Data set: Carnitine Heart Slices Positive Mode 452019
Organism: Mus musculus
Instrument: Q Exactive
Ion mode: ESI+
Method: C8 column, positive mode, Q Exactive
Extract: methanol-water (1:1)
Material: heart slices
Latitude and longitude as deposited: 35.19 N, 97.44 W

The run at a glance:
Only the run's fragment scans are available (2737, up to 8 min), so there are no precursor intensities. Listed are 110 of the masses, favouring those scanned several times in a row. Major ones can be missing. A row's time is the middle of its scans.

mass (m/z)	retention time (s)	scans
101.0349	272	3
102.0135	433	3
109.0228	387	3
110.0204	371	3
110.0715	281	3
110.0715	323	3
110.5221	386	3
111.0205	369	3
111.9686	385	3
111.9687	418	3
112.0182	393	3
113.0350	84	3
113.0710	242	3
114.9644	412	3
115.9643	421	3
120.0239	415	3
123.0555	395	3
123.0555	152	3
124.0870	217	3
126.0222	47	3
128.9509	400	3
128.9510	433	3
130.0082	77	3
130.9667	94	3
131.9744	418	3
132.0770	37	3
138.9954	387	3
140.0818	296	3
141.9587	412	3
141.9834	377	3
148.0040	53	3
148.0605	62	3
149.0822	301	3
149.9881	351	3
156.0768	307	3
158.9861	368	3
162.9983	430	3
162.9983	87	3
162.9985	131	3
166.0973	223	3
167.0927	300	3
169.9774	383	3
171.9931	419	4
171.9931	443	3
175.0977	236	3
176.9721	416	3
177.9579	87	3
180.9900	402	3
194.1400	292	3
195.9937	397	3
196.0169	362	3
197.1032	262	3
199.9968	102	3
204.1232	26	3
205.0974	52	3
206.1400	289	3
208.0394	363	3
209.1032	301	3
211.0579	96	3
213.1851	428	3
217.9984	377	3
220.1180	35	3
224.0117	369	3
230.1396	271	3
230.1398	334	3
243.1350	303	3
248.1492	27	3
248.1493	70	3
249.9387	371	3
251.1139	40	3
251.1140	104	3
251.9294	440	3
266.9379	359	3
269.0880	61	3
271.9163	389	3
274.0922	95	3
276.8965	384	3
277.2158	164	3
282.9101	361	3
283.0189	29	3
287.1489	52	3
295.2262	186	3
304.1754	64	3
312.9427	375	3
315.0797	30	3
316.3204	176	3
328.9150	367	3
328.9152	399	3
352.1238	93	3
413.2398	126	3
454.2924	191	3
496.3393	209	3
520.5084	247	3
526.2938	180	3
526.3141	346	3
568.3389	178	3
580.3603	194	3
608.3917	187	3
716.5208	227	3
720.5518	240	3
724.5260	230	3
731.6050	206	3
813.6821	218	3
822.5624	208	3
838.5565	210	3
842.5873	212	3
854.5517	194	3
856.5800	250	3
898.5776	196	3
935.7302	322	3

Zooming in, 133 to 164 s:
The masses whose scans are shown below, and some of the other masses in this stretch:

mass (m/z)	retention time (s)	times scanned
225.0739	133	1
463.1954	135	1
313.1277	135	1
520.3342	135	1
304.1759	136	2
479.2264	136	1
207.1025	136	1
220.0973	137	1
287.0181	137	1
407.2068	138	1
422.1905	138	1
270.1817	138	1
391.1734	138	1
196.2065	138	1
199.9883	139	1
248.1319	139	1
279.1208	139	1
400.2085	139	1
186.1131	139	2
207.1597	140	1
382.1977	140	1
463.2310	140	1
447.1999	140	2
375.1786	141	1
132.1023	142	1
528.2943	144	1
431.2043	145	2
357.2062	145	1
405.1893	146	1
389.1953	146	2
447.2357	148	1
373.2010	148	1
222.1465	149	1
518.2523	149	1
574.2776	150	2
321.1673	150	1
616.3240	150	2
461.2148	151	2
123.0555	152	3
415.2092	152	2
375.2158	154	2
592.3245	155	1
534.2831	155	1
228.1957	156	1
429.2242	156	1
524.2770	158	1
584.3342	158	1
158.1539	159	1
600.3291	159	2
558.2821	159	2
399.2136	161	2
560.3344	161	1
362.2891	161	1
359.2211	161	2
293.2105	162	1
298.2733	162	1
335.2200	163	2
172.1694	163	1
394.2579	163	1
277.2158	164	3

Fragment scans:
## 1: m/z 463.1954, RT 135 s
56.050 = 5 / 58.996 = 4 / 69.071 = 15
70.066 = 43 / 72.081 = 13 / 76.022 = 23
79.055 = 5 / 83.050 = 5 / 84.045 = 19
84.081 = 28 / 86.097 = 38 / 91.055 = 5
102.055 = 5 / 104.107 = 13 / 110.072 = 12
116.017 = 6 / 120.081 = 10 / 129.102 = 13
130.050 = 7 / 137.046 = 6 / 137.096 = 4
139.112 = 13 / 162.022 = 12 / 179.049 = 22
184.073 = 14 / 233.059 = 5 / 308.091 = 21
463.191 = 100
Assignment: Low-mass fragments fit 130.050 C5H8NO3+, 120.081 C8H10N+, 110.072 C5H8N3+, 104.107 C5H14NO+, 102.055 C4H8NO2+, 91.055 C7H7+, 86.097 C5H12N+, 84.081 C5H10N+, 84.045 C4H6NO+, 83.050 C5H7O+, 79.055 C6H7+, 72.081 C4H10N+, 70.066 C4H8N+, 69.071 C5H9+, 56.050 C3H6N+. Formula candidates: C18H32N4O8P+, score 0.16.

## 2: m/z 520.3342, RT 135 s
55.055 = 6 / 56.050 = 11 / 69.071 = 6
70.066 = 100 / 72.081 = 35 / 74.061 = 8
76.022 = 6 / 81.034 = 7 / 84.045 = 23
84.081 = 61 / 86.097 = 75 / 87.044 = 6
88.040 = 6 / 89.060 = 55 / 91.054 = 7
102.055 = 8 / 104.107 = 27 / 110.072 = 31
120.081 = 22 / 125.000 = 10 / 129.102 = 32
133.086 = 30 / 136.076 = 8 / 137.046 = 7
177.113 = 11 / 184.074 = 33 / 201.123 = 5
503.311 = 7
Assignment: Low-mass fragments fit 137.046 C5H5N4O+, 120.081 C8H10N+, 110.072 C5H8N3+, 104.107 C5H14NO+, 102.055 C4H8NO2+, 91.054 C7H7+, 89.060 C4H9O2+, 88.040 C3H6NO2+, 87.044 C4H7O2+, 86.097 C5H12N+, 84.081 C5H10N+, 84.045 C4H6NO+, 81.034 C5H5O+, 74.061 C3H8NO+, 72.081 C4H10N+, 70.066 C4H8N+, 69.071 C5H9+, 56.050 C3H6N+, 55.055 C4H7+. Formula candidates: C23H46N5O8+, score 0.45.

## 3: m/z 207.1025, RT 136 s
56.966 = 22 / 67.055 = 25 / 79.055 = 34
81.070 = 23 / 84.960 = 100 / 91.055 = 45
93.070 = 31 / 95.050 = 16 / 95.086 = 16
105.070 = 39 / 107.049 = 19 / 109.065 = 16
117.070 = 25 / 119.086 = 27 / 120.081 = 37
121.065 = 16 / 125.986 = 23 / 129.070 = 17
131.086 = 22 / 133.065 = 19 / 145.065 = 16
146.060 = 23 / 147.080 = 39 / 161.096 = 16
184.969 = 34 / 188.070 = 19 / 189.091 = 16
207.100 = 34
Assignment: Low-mass fragments fit 131.086 C10H11+, 129.070 C10H9+, 119.086 C9H11+, 117.070 C9H9+, 107.049 C7H7O+, 105.070 C8H9+, 95.086 C7H11+, 95.050 C6H7O+, 93.070 C7H9+, 91.055 C7H7+, 81.070 C6H9+, 79.055 C6H7+, 67.055 C5H7+.

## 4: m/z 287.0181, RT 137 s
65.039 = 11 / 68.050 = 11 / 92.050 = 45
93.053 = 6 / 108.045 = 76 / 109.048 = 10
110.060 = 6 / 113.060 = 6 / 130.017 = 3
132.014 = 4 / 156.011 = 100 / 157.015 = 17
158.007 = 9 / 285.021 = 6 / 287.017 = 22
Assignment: Low-mass fragments fit 110.060 C6H8NO+, 108.045 C6H6NO+, 68.050 C4H6N+, 65.039 C5H5+.

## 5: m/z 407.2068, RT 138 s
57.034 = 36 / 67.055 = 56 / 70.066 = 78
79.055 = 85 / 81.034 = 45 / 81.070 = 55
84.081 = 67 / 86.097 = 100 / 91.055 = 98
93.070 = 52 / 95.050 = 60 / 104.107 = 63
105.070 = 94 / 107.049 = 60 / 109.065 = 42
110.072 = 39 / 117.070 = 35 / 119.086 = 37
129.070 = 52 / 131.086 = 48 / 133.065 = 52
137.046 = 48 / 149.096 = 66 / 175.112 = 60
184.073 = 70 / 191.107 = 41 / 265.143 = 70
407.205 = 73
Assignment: Low-mass fragments fit 131.086 C10H11+, 129.070 C10H9+, 119.086 C9H11+, 117.070 C9H9+, 109.065 C7H9O+, 107.049 C7H7O+, 105.070 C8H9+, 104.107 C5H14NO+, 95.050 C6H7O+, 93.070 C7H9+, 91.055 C7H7+, 86.097 C5H12N+, 84.081 C5H10N+, 81.070 C6H9+, 81.034 C5H5O+, 79.055 C6H7+, 70.066 C4H8N+, 67.055 C5H7+, 57.034 C3H5O+. Formula candidates: C23H27N4O3+, score 0.37.

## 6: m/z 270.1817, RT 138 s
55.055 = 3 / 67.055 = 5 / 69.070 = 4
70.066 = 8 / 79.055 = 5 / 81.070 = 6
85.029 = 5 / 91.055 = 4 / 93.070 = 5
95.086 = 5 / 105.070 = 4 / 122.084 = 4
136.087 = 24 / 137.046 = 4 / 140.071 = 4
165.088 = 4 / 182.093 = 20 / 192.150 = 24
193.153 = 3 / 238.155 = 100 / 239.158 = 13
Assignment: Low-mass fragments fit 136.087 C7H10N3+, 85.029 C4H5O2+, 81.070 C6H9+, 70.066 C4H8N+, 67.055 C5H7+.

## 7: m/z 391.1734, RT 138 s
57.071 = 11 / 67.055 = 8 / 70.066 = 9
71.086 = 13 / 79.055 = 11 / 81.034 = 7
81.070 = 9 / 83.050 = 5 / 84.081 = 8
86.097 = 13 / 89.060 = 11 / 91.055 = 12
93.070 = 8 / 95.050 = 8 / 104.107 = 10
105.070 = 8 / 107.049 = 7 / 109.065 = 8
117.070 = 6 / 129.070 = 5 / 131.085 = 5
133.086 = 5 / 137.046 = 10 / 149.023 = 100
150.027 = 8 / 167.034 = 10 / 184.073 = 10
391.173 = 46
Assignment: Low-mass fragments fit 131.085 C10H11+, 117.070 C9H9+, 109.065 C7H9O+, 107.049 C7H7O+, 105.070 C8H9+, 104.107 C5H14NO+, 95.050 C6H7O+, 93.070 C7H9+, 91.055 C7H7+, 89.060 C4H9O2+, 86.097 C5H12N+, 84.081 C5H10N+, 81.070 C6H9+, 81.034 C5H5O+, 79.055 C6H7+, 71.086 C5H11+, 70.066 C4H8N+, 67.055 C5H7+, 57.071 C4H9+. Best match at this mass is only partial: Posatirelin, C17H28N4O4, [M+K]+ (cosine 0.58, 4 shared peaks).

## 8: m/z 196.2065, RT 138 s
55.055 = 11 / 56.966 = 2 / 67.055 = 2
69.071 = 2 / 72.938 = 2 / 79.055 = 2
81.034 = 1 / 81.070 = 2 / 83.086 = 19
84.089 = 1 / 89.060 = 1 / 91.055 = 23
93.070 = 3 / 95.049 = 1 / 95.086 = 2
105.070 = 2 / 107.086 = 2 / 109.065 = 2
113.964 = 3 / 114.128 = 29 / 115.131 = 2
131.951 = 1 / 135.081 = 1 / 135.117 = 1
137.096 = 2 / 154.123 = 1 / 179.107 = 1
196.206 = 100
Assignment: C13H26N+; most likely C13H25N as [M+H]+. No structure assigned.
Ranked candidates for C13H25N [M+H]+: N,N-Dicyclohexylmethylamine, CN(C1CCCCC1)C1CCCCC1 15%; none of these 85%
Fragment ions: 55.055 C4H7+ (loss of C9H19N); 67.055 C5H7+ (loss of C8H19N); 69.071 C5H9+ (loss of C8H17N); 79.055 C6H7+; 81.070 C6H9+ (loss of C7H17N); 83.086 C6H11+ (loss of C7H15N); 93.070 C7H9+; 95.086 C7H11+ (loss of C6H15N); 107.086 C8H11+; 114.128 C7H16N+ (loss of C6H10); 196.206 precursor

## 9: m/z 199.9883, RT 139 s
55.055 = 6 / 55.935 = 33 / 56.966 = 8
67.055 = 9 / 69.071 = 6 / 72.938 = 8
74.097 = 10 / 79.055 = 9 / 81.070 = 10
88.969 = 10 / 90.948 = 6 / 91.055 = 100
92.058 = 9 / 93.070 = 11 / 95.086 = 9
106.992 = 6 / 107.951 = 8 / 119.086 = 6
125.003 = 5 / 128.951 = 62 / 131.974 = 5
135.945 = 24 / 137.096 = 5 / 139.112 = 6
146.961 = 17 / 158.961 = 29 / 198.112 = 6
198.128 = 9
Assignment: Probably not a sample metabolite as such: iron adduct ion, FeC5H8N2O3+.

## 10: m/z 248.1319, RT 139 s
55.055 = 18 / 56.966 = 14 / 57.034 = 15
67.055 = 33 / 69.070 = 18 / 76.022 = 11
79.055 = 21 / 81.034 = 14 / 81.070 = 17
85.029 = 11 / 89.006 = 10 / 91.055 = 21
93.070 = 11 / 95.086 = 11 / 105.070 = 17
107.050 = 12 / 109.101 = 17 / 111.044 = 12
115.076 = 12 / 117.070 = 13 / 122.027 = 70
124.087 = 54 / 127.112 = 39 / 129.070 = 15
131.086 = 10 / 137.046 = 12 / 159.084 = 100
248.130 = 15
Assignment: Best ion formula, uncertain: C11H22NO3S+.
Fragment ions: 55.055 C4H7+ (loss of C7H15NO3S); 57.034 C3H5O+ (loss of C8H17NO2S); 67.055 C5H7+ (loss of C6H15NO3S); 69.070 C5H9+ (loss of C6H13NO3S); 76.022 C2H6NS+ (loss of C9H16O3); 79.055 C6H7+; 81.034 C5H5O+; 81.070 C6H9+ (loss of C5H13NO3S); 85.029 C4H5O2+ (loss of C7H17NOS); 89.006 C3H5OS+ (loss of C8H17NO2); 91.055 C7H7+; 93.070 C7H9+; 95.086 C7H11+ (loss of C4H11NO3S); 105.070 C8H9+; 107.050 C7H7O+; 109.101 C8H13+ (loss of C3H9NO3S); 111.044 C6H7O2+; 115.076 C6H11O2+ (loss of C5H11NOS); 117.070 C9H9+; 122.027 C3H8NO2S+ (loss of C8H14O); 127.112 C8H15O+ (loss of C3H7NO2S); 129.070 C10H9+; 131.086 C10H11+; 159.084 C8H15OS+ (loss of C3H7NO2); 248.130 precursor

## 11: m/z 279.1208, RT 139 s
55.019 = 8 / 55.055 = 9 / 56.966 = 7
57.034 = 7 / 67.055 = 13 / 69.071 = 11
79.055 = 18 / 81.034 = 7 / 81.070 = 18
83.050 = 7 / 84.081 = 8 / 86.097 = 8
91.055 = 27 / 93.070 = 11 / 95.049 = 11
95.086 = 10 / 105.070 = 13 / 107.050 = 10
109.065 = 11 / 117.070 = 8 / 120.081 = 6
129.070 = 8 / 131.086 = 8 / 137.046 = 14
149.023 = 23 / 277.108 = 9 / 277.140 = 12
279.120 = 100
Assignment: Low-mass fragments fit 129.070 C10H9+, 120.081 C8H10N+, 117.070 C9H9+, 109.065 C7H9O+, 107.050 C7H7O+, 105.070 C8H9+, 95.086 C7H11+, 95.049 C6H7O+, 93.070 C7H9+, 91.055 C7H7+, 86.097 C5H12N+, 84.081 C5H10N+, 83.050 C5H7O+, 81.070 C6H9+, 81.034 C5H5O+, 79.055 C6H7+, 69.071 C5H9+, 67.055 C5H7+, 57.034 C3H5O+, 55.055 C4H7+, 55.019 C3H3O+.

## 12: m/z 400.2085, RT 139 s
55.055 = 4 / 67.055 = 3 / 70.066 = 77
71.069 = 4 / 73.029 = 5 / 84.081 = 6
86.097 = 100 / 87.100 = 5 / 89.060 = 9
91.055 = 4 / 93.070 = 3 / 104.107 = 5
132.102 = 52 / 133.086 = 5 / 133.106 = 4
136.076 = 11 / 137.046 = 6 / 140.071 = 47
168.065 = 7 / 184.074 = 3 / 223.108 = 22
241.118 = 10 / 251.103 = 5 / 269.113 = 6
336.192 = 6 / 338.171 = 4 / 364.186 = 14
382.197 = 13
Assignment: Low-mass fragments fit 89.060 C4H9O2+, 86.097 C5H12N+, 84.081 C5H10N+, 70.066 C4H8N+. Formula candidates: C18H30N3O7+, score 0.20.

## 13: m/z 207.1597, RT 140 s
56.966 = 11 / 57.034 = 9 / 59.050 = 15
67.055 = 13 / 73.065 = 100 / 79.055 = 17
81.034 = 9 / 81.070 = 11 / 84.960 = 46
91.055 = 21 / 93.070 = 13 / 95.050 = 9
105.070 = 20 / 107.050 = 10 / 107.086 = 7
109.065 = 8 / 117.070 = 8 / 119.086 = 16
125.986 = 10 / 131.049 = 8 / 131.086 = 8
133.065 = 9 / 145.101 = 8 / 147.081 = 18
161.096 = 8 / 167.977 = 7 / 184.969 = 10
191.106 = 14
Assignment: C10H23O4+; most likely C10H22O4 as [M+H]+. No structure assigned.
Fragment ions: 57.034 C3H5O+; 59.050 C3H7O+ (loss of C7H16O3); 67.055 C5H7+; 73.065 C4H9O+ (loss of C6H14O3); 79.055 C6H7+; 81.034 C5H5O+; 81.070 C6H9+; 91.055 C7H7+; 93.070 C7H9+; 95.050 C6H7O+; 105.070 C8H9+; 107.086 C8H11+; 109.065 C7H9O+; 119.086 C9H11+

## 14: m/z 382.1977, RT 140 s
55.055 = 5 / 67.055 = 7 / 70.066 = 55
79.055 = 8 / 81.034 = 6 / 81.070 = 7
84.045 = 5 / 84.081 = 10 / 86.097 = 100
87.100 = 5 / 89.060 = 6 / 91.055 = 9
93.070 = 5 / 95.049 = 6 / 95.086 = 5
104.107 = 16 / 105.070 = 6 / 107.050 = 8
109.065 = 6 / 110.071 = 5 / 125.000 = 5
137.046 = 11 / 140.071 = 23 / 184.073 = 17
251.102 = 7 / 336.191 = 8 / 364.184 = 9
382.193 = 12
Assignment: Best ion formula, uncertain: C18H28N3O6+. The call may need more than this one scan.
Fragment ions: 55.055 C4H7+; 67.055 C5H7+; 70.066 C4H8N+; 79.055 C6H7+; 81.034 C5H5O+; 81.070 C6H9+; 84.045 C4H6NO+; 84.081 C5H10N+; 86.097 C5H12N+; 89.060 C4H9O2+; 91.055 C7H7+; 93.070 C7H9+; 95.049 C6H7O+; 95.086 C7H11+; 104.107 C5H14NO+; 105.070 C8H9+; 107.050 C7H7O+; 109.065 C7H9O+; 110.071 C5H8N3+; 140.071 C7H10NO2+; 251.102 C12H15N2O4+ (loss of C6H13NO2)

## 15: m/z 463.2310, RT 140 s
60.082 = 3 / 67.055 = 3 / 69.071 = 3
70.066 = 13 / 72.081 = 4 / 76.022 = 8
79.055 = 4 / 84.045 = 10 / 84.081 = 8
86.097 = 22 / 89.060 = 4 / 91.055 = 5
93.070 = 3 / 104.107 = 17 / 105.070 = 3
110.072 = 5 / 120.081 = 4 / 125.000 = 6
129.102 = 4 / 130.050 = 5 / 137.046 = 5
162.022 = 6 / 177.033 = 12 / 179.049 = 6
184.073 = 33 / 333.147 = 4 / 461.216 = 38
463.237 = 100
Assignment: Low-mass fragments fit 130.050 C5H8NO3+, 120.081 C8H10N+, 110.072 C5H8N3+, 105.070 C8H9+, 104.107 C5H14NO+, 93.070 C7H9+, 91.055 C7H7+, 89.060 C4H9O2+, 86.097 C5H12N+, 84.081 C5H10N+, 84.045 C4H6NO+, 79.055 C6H7+, 72.081 C4H10N+, 70.066 C4H8N+, 69.071 C5H9+, 67.055 C5H7+, 60.082 C3H10N+.

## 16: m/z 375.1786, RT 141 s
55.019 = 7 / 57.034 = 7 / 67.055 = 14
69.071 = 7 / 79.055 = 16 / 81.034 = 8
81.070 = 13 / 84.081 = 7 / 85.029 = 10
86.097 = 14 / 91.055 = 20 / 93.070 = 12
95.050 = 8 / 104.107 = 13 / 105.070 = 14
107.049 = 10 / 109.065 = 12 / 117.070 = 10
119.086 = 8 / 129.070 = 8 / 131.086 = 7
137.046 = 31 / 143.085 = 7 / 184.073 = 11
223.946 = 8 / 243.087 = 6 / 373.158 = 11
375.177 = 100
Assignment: Low-mass fragments fit 143.085 C11H11+, 131.086 C10H11+, 129.070 C10H9+, 119.086 C9H11+, 117.070 C9H9+, 109.065 C7H9O+, 107.049 C7H7O+, 105.070 C8H9+, 104.107 C5H14NO+, 95.050 C6H7O+, 93.070 C7H9+, 91.055 C7H7+, 86.097 C5H12N+, 85.029 C4H5O2+, 84.081 C5H10N+, 81.070 C6H9+, 81.034 C5H5O+, 79.055 C6H7+, 69.071 C5H9+, 67.055 C5H7+, 57.034 C3H5O+, 55.019 C3H3O+.

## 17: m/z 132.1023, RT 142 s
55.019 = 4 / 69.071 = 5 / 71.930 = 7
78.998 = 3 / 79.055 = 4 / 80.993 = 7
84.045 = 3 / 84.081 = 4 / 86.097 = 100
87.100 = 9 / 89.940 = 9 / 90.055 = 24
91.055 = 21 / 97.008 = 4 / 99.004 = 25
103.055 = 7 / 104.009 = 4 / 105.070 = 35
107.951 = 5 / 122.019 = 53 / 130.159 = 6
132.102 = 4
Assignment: C6H14NO2+; most likely C6H13NO2 as [M+H]+. No structure assigned.

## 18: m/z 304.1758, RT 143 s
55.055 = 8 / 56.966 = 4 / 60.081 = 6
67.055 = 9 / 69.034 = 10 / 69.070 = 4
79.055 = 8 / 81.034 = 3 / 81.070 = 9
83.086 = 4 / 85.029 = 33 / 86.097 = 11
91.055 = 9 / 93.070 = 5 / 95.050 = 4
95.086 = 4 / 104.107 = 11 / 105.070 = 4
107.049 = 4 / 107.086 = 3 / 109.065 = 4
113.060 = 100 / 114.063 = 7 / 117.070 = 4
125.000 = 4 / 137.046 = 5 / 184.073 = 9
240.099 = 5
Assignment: C14H26NO6+; most likely C14H22O6 as [M+NH4]+. No structure assigned.
Ranked candidates for C14H22O6 [M+NH4]+: C=C(C)C(=O)OCCOCCOCCOC(=O)C(=C)C 46%; C=C(COCCOCC(=C)C(=O)OCC)C(=O)OCC 4%; none of these 50%
Fragment ions: 55.055 C4H7+; 67.055 C5H7+; 69.034 C4H5O+; 69.070 C5H9+; 79.055 C6H7+; 81.070 C6H9+; 83.086 C6H11+; 85.029 C4H5O2+; 91.055 C7H7+; 93.070 C7H9+; 95.086 C7H11+; 105.070 C8H9+; 109.065 C7H9O+ (loss of C7H17NO5); 113.060 C6H9O2+ (loss of C8H17NO4); 137.046 C4H9O5+ (loss of C10H17NO)

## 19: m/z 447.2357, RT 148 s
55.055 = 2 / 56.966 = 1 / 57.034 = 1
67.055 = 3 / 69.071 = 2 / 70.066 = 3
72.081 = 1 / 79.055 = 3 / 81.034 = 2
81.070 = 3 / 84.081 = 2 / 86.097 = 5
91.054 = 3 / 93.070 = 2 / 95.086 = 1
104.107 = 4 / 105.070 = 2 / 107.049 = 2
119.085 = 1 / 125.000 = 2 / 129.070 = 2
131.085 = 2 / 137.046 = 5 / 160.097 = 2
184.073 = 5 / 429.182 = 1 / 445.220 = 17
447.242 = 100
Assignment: Low-mass fragments fit 131.085 C10H11+, 129.070 C10H9+, 119.085 C9H11+, 107.049 C7H7O+, 105.070 C8H9+, 104.107 C5H14NO+, 95.086 C7H11+, 93.070 C7H9+, 91.054 C7H7+, 86.097 C5H12N+, 84.081 C5H10N+, 81.070 C6H9+, 81.034 C5H5O+, 79.055 C6H7+, 72.081 C4H10N+, 70.066 C4H8N+, 69.071 C5H9+, 67.055 C5H7+, 57.034 C3H5O+, 55.055 C4H7+.

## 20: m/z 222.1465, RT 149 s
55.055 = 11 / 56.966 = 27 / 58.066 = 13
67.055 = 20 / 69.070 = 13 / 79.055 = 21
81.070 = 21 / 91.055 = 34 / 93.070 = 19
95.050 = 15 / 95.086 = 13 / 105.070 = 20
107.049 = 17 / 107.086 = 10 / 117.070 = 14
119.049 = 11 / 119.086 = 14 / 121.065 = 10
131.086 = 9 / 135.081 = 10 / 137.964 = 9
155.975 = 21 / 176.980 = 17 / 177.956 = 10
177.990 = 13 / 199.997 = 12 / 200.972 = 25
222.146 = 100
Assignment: Best ion formula, uncertain: C11H21NNaO2+. This ion alone may not settle the call.
Fragment ions: 55.055 C4H7+ (loss of C7H14NNaO2); 58.066 C3H8N+ (loss of C8H13NaO2); 67.055 C5H7+ (loss of C6H14NNaO2); 69.070 C5H9+ (loss of C6H12NNaO2); 79.055 C6H7+; 81.070 C6H9+ (loss of C5H12NNaO2); 91.055 C7H7+; 93.070 C7H9+; 95.050 C6H7O+; 95.086 C7H11+ (loss of C4H10NNaO2); 105.070 C8H9+; 107.049 C7H7O+; 107.086 C8H11+; 117.070 C9H9+; 119.086 C9H11+; 121.065 C8H9O+; 131.086 C10H11+; 135.081 C9H11O+; 222.146 precursor

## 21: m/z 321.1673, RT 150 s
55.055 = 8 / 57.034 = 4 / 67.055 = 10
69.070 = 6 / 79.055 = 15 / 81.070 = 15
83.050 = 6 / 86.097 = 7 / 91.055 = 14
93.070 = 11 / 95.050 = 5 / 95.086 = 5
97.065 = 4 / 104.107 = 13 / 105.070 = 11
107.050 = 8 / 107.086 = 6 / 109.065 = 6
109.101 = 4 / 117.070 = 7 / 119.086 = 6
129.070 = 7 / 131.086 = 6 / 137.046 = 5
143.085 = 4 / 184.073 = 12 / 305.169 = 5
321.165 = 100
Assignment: Low-mass fragments fit 131.086 C10H11+, 129.070 C10H9+, 119.086 C9H11+, 117.070 C9H9+, 109.101 C8H13+, 109.065 C7H9O+, 107.086 C8H11+, 107.050 C7H7O+, 105.070 C8H9+, 104.107 C5H14NO+, 97.065 C6H9O+, 95.086 C7H11+, 95.050 C6H7O+, 93.070 C7H9+, 91.055 C7H7+, 86.097 C5H12N+, 83.050 C5H7O+, 81.070 C6H9+, 79.055 C6H7+, 69.070 C5H9+, 67.055 C5H7+, 57.034 C3H5O+, 55.055 C4H7+.

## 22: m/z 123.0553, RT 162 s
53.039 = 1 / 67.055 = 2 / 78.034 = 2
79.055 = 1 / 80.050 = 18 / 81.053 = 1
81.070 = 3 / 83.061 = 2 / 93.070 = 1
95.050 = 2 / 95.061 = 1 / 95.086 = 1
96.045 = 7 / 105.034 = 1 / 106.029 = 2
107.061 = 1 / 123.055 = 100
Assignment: Tentatively Nicotinamide, NC(=O)c1cccnc1 or a related isomer (C6H6N2O, [M+H]+).
Ranked candidates for C6H6N2O [M+H]+: Nicotinamide, NC(=O)c1cccnc1 41%; none of these 59%
Fragment ions: 53.039 C4H5+ (loss of C2H2N2O); 67.055 C5H7+ (loss of CN2O); 78.034 C5H4N+ (loss of CH3NO); 80.050 C5H6N+ (loss of HNCO); 96.045 C5H6NO+ (loss of HCN); 106.029 C6H4NO+ (loss of NH3); 123.055 precursor

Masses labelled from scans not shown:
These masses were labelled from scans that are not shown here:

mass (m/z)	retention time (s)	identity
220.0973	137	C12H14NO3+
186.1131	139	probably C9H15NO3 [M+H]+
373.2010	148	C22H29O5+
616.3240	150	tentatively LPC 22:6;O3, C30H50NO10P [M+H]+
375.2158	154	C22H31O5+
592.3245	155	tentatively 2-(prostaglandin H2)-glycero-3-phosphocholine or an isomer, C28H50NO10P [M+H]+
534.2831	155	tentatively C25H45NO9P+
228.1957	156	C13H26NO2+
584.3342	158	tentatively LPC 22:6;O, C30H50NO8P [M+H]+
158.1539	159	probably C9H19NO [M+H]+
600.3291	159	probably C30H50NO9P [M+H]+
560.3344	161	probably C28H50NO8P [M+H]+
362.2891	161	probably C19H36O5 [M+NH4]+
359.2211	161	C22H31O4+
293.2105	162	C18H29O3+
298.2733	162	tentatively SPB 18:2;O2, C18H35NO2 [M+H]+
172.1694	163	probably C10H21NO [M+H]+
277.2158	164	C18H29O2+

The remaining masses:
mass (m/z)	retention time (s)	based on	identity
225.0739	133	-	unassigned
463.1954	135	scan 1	unassigned
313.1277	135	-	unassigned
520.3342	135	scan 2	unassigned
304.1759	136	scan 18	probably C14H22O6 [M+NH4]+
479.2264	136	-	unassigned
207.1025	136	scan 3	unassigned
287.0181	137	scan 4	unassigned
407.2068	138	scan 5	unassigned
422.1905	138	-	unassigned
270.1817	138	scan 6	unassigned
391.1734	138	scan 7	unassigned
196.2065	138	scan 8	probably C13H25N [M+H]+
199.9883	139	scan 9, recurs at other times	probably an iron adduct ion (perhaps background, or a peak's tail)
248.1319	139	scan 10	tentatively C11H22NO3S+
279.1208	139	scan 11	unassigned
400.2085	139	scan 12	unassigned
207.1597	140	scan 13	probably C10H22O4 [M+H]+
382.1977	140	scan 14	tentatively C18H28N3O6+
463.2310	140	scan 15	unassigned
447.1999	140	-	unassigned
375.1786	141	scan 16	unassigned
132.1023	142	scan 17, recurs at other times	probably C6H13NO2 [M+H]+ (perhaps background, or a peak's tail)
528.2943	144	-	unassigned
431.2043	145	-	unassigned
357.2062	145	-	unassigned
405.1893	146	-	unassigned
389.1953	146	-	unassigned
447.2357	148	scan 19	unassigned
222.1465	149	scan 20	tentatively C11H21NNaO2+
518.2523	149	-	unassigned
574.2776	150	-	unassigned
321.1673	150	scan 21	unassigned
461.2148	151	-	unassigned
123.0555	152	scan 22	tentatively Nicotinamide or an isomer, C6H6N2O [M+H]+
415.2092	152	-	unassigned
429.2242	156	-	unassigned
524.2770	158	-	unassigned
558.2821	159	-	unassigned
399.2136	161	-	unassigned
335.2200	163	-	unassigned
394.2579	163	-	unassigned